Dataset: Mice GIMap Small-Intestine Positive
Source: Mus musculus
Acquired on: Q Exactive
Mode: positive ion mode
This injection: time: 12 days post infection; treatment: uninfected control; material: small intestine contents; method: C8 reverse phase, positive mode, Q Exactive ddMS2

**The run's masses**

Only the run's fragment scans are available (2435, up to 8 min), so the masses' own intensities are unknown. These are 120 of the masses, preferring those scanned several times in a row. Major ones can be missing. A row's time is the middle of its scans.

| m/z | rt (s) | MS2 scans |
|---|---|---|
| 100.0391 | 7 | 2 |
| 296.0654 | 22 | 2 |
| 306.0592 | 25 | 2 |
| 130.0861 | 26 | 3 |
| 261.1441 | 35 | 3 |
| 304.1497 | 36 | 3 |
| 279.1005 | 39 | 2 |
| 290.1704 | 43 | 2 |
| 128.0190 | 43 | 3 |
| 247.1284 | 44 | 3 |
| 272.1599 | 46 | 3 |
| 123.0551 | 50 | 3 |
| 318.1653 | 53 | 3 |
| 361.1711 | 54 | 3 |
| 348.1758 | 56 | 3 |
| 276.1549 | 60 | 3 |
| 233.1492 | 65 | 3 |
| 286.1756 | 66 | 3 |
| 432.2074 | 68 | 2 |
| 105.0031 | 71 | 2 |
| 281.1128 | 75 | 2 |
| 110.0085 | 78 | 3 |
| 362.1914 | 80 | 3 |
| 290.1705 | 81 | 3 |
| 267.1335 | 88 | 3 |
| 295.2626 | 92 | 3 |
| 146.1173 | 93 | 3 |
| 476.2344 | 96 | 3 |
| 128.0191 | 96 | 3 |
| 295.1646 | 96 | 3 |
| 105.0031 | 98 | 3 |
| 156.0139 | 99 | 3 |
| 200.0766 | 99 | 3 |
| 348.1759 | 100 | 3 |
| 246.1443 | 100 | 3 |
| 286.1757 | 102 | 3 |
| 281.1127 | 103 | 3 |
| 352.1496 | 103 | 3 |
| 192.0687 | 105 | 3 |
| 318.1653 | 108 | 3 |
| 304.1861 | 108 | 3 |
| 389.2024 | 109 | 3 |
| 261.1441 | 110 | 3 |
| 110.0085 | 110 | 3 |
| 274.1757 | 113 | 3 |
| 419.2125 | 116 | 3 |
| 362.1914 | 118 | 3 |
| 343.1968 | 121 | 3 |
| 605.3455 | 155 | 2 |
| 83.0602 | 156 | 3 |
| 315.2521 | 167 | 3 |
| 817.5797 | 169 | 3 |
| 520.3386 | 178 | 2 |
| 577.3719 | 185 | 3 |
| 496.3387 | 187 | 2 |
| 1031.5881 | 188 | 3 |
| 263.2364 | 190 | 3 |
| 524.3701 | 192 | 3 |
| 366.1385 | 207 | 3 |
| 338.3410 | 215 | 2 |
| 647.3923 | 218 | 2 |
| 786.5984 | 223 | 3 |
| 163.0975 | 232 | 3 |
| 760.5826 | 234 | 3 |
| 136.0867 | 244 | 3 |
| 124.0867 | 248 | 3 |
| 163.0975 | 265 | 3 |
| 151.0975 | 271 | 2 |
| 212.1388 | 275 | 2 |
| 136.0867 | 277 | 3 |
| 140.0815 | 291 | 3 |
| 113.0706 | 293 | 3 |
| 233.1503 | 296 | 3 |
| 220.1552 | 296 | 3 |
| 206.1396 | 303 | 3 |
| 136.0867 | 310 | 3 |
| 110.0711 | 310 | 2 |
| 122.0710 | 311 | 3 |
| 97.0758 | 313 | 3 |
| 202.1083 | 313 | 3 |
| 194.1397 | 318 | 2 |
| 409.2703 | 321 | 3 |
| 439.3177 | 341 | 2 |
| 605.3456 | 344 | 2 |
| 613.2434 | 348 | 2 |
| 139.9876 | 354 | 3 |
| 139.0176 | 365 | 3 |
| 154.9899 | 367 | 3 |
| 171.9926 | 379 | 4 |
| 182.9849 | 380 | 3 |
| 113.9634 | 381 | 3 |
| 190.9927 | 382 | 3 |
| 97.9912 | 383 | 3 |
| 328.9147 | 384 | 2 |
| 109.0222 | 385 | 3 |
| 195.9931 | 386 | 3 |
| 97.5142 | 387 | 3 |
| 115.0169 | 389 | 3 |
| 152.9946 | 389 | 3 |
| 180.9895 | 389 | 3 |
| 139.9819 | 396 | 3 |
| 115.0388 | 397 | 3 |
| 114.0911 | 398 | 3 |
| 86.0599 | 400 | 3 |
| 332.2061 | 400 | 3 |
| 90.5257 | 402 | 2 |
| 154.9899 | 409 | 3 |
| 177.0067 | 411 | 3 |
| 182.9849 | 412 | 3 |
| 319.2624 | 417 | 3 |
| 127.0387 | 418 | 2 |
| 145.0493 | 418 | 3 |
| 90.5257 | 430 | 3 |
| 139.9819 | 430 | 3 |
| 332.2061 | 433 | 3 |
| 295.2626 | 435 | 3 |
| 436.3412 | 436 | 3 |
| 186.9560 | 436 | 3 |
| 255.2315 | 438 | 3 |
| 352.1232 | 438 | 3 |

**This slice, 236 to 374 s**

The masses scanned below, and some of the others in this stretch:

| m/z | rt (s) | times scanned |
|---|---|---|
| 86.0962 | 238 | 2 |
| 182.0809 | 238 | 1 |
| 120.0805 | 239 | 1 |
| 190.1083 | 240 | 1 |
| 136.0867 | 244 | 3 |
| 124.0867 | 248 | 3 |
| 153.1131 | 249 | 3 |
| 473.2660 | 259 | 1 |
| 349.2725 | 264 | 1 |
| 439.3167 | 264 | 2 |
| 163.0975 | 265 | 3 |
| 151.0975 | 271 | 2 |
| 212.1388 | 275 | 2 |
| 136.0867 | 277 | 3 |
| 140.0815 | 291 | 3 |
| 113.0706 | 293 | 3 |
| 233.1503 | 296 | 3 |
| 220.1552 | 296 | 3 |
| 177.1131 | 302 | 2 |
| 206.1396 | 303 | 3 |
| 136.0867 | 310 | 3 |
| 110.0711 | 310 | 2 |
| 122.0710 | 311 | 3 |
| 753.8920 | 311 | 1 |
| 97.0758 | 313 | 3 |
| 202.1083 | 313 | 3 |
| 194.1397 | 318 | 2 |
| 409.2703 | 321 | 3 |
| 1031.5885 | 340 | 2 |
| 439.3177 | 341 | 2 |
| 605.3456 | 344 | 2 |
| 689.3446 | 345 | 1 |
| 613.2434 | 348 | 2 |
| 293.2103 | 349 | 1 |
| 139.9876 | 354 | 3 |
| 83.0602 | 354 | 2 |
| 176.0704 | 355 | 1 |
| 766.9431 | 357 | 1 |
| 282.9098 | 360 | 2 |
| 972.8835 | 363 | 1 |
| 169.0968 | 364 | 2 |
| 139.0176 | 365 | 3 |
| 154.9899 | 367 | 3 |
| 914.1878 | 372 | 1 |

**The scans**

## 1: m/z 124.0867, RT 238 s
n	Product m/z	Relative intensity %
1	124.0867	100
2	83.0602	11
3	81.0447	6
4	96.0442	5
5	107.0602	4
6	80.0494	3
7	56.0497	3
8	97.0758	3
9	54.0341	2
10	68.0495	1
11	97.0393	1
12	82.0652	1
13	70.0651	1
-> Composition C6H10N3+; not identified further. Confidence 1.00.
Peaks: 54.0341 = C3H4N+; 56.0497 = C3H6N+; 68.0495 = C4H6N+; 70.0651 = C4H8N+; 80.0494 = C5H6N+; 81.0447 = C4H5N2+; 82.0652 = C5H8N+; 83.0602 = C4H7N2+; 97.0758 = C5H9N2+; 107.0602 = C6H7N2+; 124.0867 = precursor

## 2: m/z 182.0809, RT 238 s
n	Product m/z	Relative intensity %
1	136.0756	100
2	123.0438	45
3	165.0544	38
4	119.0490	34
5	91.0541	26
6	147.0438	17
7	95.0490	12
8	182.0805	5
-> Composition C9H12NO3+; not identified further. Confidence 1.00. Class: Carboxylic acids and derivatives.
Peaks: 91.0541 = C7H7+; 95.0490 = C6H7O+; 119.0490 = C8H7O+; 123.0438 = C7H7O2+; 136.0756 = C8H10NO+; 147.0438 = C9H7O2+; 165.0544 = C9H9O3+; 182.0805 = precursor

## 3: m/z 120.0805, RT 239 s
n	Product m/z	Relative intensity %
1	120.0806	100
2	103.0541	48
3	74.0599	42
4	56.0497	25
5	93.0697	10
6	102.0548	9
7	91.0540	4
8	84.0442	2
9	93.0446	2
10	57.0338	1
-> Composition C8H10N+; not identified further. Possibly formed in the source. Confidence 1.00.
Peaks: 56.0497 = C3H6N+; 91.0540 = C7H7+; 93.0697 = C7H9+; 103.0541 = C8H7+; 120.0806 = precursor

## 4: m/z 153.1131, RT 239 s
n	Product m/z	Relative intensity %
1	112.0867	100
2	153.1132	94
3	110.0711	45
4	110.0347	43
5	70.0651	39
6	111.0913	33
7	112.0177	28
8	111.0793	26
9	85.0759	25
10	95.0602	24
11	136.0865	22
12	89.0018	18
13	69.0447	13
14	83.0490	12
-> Composition C7H13N4+; not identified further. Confidence 0.94.
Peaks: 69.0447 = C3H5N2+; 70.0651 = C4H8N+; 85.0759 = C4H9N2+; 95.0602 = C5H7N2+; 110.0711 = C5H8N3+; 111.0913 = C6H11N2+; 112.0867 = C5H10N3+; 136.0865 = C7H10N3+; 153.1132 = precursor

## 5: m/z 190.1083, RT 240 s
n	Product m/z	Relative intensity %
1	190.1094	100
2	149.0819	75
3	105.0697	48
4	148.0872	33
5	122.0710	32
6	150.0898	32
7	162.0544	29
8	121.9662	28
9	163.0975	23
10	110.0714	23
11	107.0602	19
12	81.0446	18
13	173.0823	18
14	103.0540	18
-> Tentative composition C9H12N5+. Confidence 0.69.
Peaks: 81.0446 = C4H5N2+; 107.0602 = C6H7N2+; 110.0714 = C5H8N3+; 122.0710 = C6H8N3+; 148.0872 = C8H10N3+; 149.0819 = C7H9N4+; 150.0898 = C7H10N4+•; 163.0975 = C8H11N4+; 173.0823 = C9H9N4+; 190.1094 = precursor

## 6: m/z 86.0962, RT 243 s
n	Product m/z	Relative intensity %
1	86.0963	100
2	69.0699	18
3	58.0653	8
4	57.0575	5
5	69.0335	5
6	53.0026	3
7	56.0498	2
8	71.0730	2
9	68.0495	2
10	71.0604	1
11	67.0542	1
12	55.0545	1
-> Composition C5H12N+; not identified further. Confidence 1.00.
Peaks: 56.0498 = C3H6N+; 58.0653 = C3H8N+; 69.0699 = C5H9+; 86.0963 = precursor

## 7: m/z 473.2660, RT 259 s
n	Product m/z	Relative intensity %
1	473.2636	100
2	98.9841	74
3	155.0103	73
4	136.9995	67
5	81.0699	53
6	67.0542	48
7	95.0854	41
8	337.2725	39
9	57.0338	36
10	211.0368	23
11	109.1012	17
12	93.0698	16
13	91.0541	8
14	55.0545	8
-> By mass alone: 109.1012 C8H13+, 95.0854 C7H11+, 93.0698 C7H9+, 91.0541 C7H7+, 81.0699 C6H9+, 67.0542 C5H7+, 57.0338 C3H5O+, 55.0545 C4H7+. Candidate ion formulas, none certain: C24H42O7P+, score 0.19. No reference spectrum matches.

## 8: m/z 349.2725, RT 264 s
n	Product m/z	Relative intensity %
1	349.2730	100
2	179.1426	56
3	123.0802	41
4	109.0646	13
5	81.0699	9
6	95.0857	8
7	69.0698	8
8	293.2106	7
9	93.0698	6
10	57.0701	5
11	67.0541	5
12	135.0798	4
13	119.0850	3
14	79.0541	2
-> Composition C22H37O3+; not identified further. Confidence 1.00.
Peaks: 57.0701 = C4H9+; 67.0541 = C5H7+; 69.0698 = C5H9+; 79.0541 = C6H7+; 81.0699 = C6H9+; 93.0698 = C7H9+; 95.0857 = C7H11+; 109.0646 = C7H9O+; 119.0850 = C9H11+; 123.0802 = C8H11O+; 135.0798 = C9H11O+; 179.1426 = C12H19O+; 293.2106 = C18H29O3+; 349.2730 = precursor

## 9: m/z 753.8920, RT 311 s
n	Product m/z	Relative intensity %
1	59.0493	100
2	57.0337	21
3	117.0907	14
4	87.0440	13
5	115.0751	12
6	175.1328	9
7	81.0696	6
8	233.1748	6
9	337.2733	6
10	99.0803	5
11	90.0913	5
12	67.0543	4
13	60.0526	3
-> By mass alone: 117.0907 C6H13O2+, 115.0751 C6H11O2+, 99.0803 C6H11O+, 87.0440 C4H7O2+, 81.0696 C6H9+, 59.0493 C3H7O+, 57.0337 C3H5O+. Formula: undetermined. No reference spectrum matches.

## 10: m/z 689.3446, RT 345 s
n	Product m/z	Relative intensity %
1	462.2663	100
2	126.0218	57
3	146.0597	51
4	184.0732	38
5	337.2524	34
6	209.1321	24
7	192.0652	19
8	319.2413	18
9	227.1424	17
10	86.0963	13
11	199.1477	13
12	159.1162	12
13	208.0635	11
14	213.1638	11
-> By mass alone: 159.1162 C12H15+, 86.0963 C5H12N+. Formula: undetermined. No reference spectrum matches.

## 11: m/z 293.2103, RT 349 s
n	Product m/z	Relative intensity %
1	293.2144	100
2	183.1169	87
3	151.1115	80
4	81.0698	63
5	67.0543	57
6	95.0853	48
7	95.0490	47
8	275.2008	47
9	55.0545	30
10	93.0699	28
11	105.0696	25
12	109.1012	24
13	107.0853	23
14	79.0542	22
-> Losses from the precursor: H2O to 275.2008. Candidate ion formulas, none certain: C18H29O3+, score 0.96. Under C18H29O3+: peaks explained: 275.2008 C18H27O2+, 151.1115 C10H15O+, 109.1012 C8H13+, 107.0853 C8H11+, 105.0696 C8H9+, 95.0853 C7H11+, 95.0490 C6H7O+, 93.0699 C7H9+, 81.0698 C6H9+, 79.0542 C6H7+, 67.0543 C5H7+, 55.0545 C4H7+. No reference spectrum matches. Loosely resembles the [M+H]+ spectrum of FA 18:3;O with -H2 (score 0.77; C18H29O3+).

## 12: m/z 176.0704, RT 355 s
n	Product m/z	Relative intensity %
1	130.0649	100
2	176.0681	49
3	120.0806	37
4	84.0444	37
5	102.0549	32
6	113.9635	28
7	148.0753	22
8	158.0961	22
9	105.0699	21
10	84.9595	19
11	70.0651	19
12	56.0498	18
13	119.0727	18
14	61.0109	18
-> Composition C10H10NO2+; not identified further. Confidence 0.99.
Peaks: 56.0498 = C3H6N+; 84.0444 = C4H6NO+; 105.0699 = C8H9+; 119.0727 = C8H9N+•; 120.0806 = C8H10N+; 130.0649 = C9H8N+; 148.0753 = C9H10NO+

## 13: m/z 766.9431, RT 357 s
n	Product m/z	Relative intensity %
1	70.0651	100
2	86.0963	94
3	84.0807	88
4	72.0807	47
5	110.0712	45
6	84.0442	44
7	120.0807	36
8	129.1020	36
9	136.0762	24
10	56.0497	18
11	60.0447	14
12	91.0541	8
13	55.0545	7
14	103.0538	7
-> By mass alone: 129.1020 C6H13N2O+, 120.0807 C8H10N+, 110.0712 C5H8N3+, 103.0538 C8H7+, 91.0541 C7H7+, 86.0963 C5H12N+, 84.0807 C5H10N+, 84.0442 C4H6NO+, 72.0807 C4H10N+, 70.0651 C4H8N+, 60.0447 C2H6NO+, 56.0497 C3H6N+, 55.0545 C4H7+. Formula: undetermined. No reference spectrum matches.

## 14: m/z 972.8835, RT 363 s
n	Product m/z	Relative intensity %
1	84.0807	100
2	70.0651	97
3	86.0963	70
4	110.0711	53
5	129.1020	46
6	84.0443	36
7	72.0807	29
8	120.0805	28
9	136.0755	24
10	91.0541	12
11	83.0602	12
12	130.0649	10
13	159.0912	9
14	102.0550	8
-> By mass alone: 159.0912 C10H11N2+, 136.0755 C8H10NO+, 130.0649 C9H8N+, 129.1020 C6H13N2O+, 120.0805 C8H10N+, 110.0711 C5H8N3+, 102.0550 C4H8NO2+, 91.0541 C7H7+, 86.0963 C5H12N+, 84.0807 C5H10N+, 84.0443 C4H6NO+, 83.0602 C4H7N2+, 72.0807 C4H10N+, 70.0651 C4H8N+. Formula: undetermined. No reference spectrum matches.

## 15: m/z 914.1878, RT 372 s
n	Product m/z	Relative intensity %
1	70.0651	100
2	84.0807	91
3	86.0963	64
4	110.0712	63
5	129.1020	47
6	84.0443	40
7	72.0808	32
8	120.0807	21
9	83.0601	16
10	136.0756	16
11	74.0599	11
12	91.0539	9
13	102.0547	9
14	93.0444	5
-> By mass alone: 136.0756 C8H10NO+, 129.1020 C6H13N2O+, 120.0807 C8H10N+, 110.0712 C5H8N3+, 102.0547 C4H8NO2+, 91.0539 C7H7+, 86.0963 C5H12N+, 84.0807 C5H10N+, 84.0443 C4H6NO+, 83.0601 C4H7N2+, 74.0599 C3H8NO+, 72.0808 C4H10N+, 70.0651 C4H8N+. Formula: undetermined. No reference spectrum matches.

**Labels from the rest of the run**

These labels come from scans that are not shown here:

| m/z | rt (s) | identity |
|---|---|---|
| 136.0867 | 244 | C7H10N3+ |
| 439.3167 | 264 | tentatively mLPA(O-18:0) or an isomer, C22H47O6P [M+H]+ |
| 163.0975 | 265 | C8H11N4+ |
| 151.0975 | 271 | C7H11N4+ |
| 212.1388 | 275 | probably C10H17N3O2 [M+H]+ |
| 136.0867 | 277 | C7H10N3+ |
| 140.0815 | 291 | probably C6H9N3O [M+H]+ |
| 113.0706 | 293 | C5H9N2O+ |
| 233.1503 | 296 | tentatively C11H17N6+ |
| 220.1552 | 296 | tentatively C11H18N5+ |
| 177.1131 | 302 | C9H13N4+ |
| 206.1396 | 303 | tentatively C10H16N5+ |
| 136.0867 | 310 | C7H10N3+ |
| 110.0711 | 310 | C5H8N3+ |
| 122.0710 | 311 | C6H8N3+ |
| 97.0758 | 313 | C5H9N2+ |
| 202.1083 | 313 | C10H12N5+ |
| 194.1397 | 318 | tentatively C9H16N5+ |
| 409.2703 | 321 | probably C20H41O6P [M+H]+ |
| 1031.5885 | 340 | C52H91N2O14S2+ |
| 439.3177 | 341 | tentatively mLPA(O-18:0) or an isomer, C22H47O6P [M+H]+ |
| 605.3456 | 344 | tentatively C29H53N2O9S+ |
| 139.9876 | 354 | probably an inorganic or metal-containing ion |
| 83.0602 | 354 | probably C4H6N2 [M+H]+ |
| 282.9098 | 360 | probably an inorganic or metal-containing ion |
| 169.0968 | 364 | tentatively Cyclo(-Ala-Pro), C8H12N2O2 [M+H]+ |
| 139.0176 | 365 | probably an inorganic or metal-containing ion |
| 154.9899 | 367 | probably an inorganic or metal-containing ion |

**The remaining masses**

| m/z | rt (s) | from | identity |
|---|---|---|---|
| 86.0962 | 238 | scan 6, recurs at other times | C5H12N+ (perhaps background, or a peak's tail) |
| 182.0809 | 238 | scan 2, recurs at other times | C9H12NO3+ (perhaps background, or a peak's tail) |
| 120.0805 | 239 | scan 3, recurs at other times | C8H10N+ (perhaps background, or a peak's tail) |
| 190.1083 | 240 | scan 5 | tentatively C9H12N5+ |
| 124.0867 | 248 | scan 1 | C6H10N3+ |
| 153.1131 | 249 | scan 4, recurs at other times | C7H13N4+ (perhaps background, or a peak's tail) |
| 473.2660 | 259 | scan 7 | unknown |
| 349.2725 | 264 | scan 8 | C22H37O3+ |
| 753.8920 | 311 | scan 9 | unknown |
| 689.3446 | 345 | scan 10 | unknown |
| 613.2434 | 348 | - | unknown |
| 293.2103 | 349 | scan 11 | unknown |
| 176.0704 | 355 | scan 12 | C10H10NO2+ |
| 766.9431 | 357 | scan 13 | unknown |
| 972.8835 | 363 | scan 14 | unknown |
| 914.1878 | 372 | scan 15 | unknown |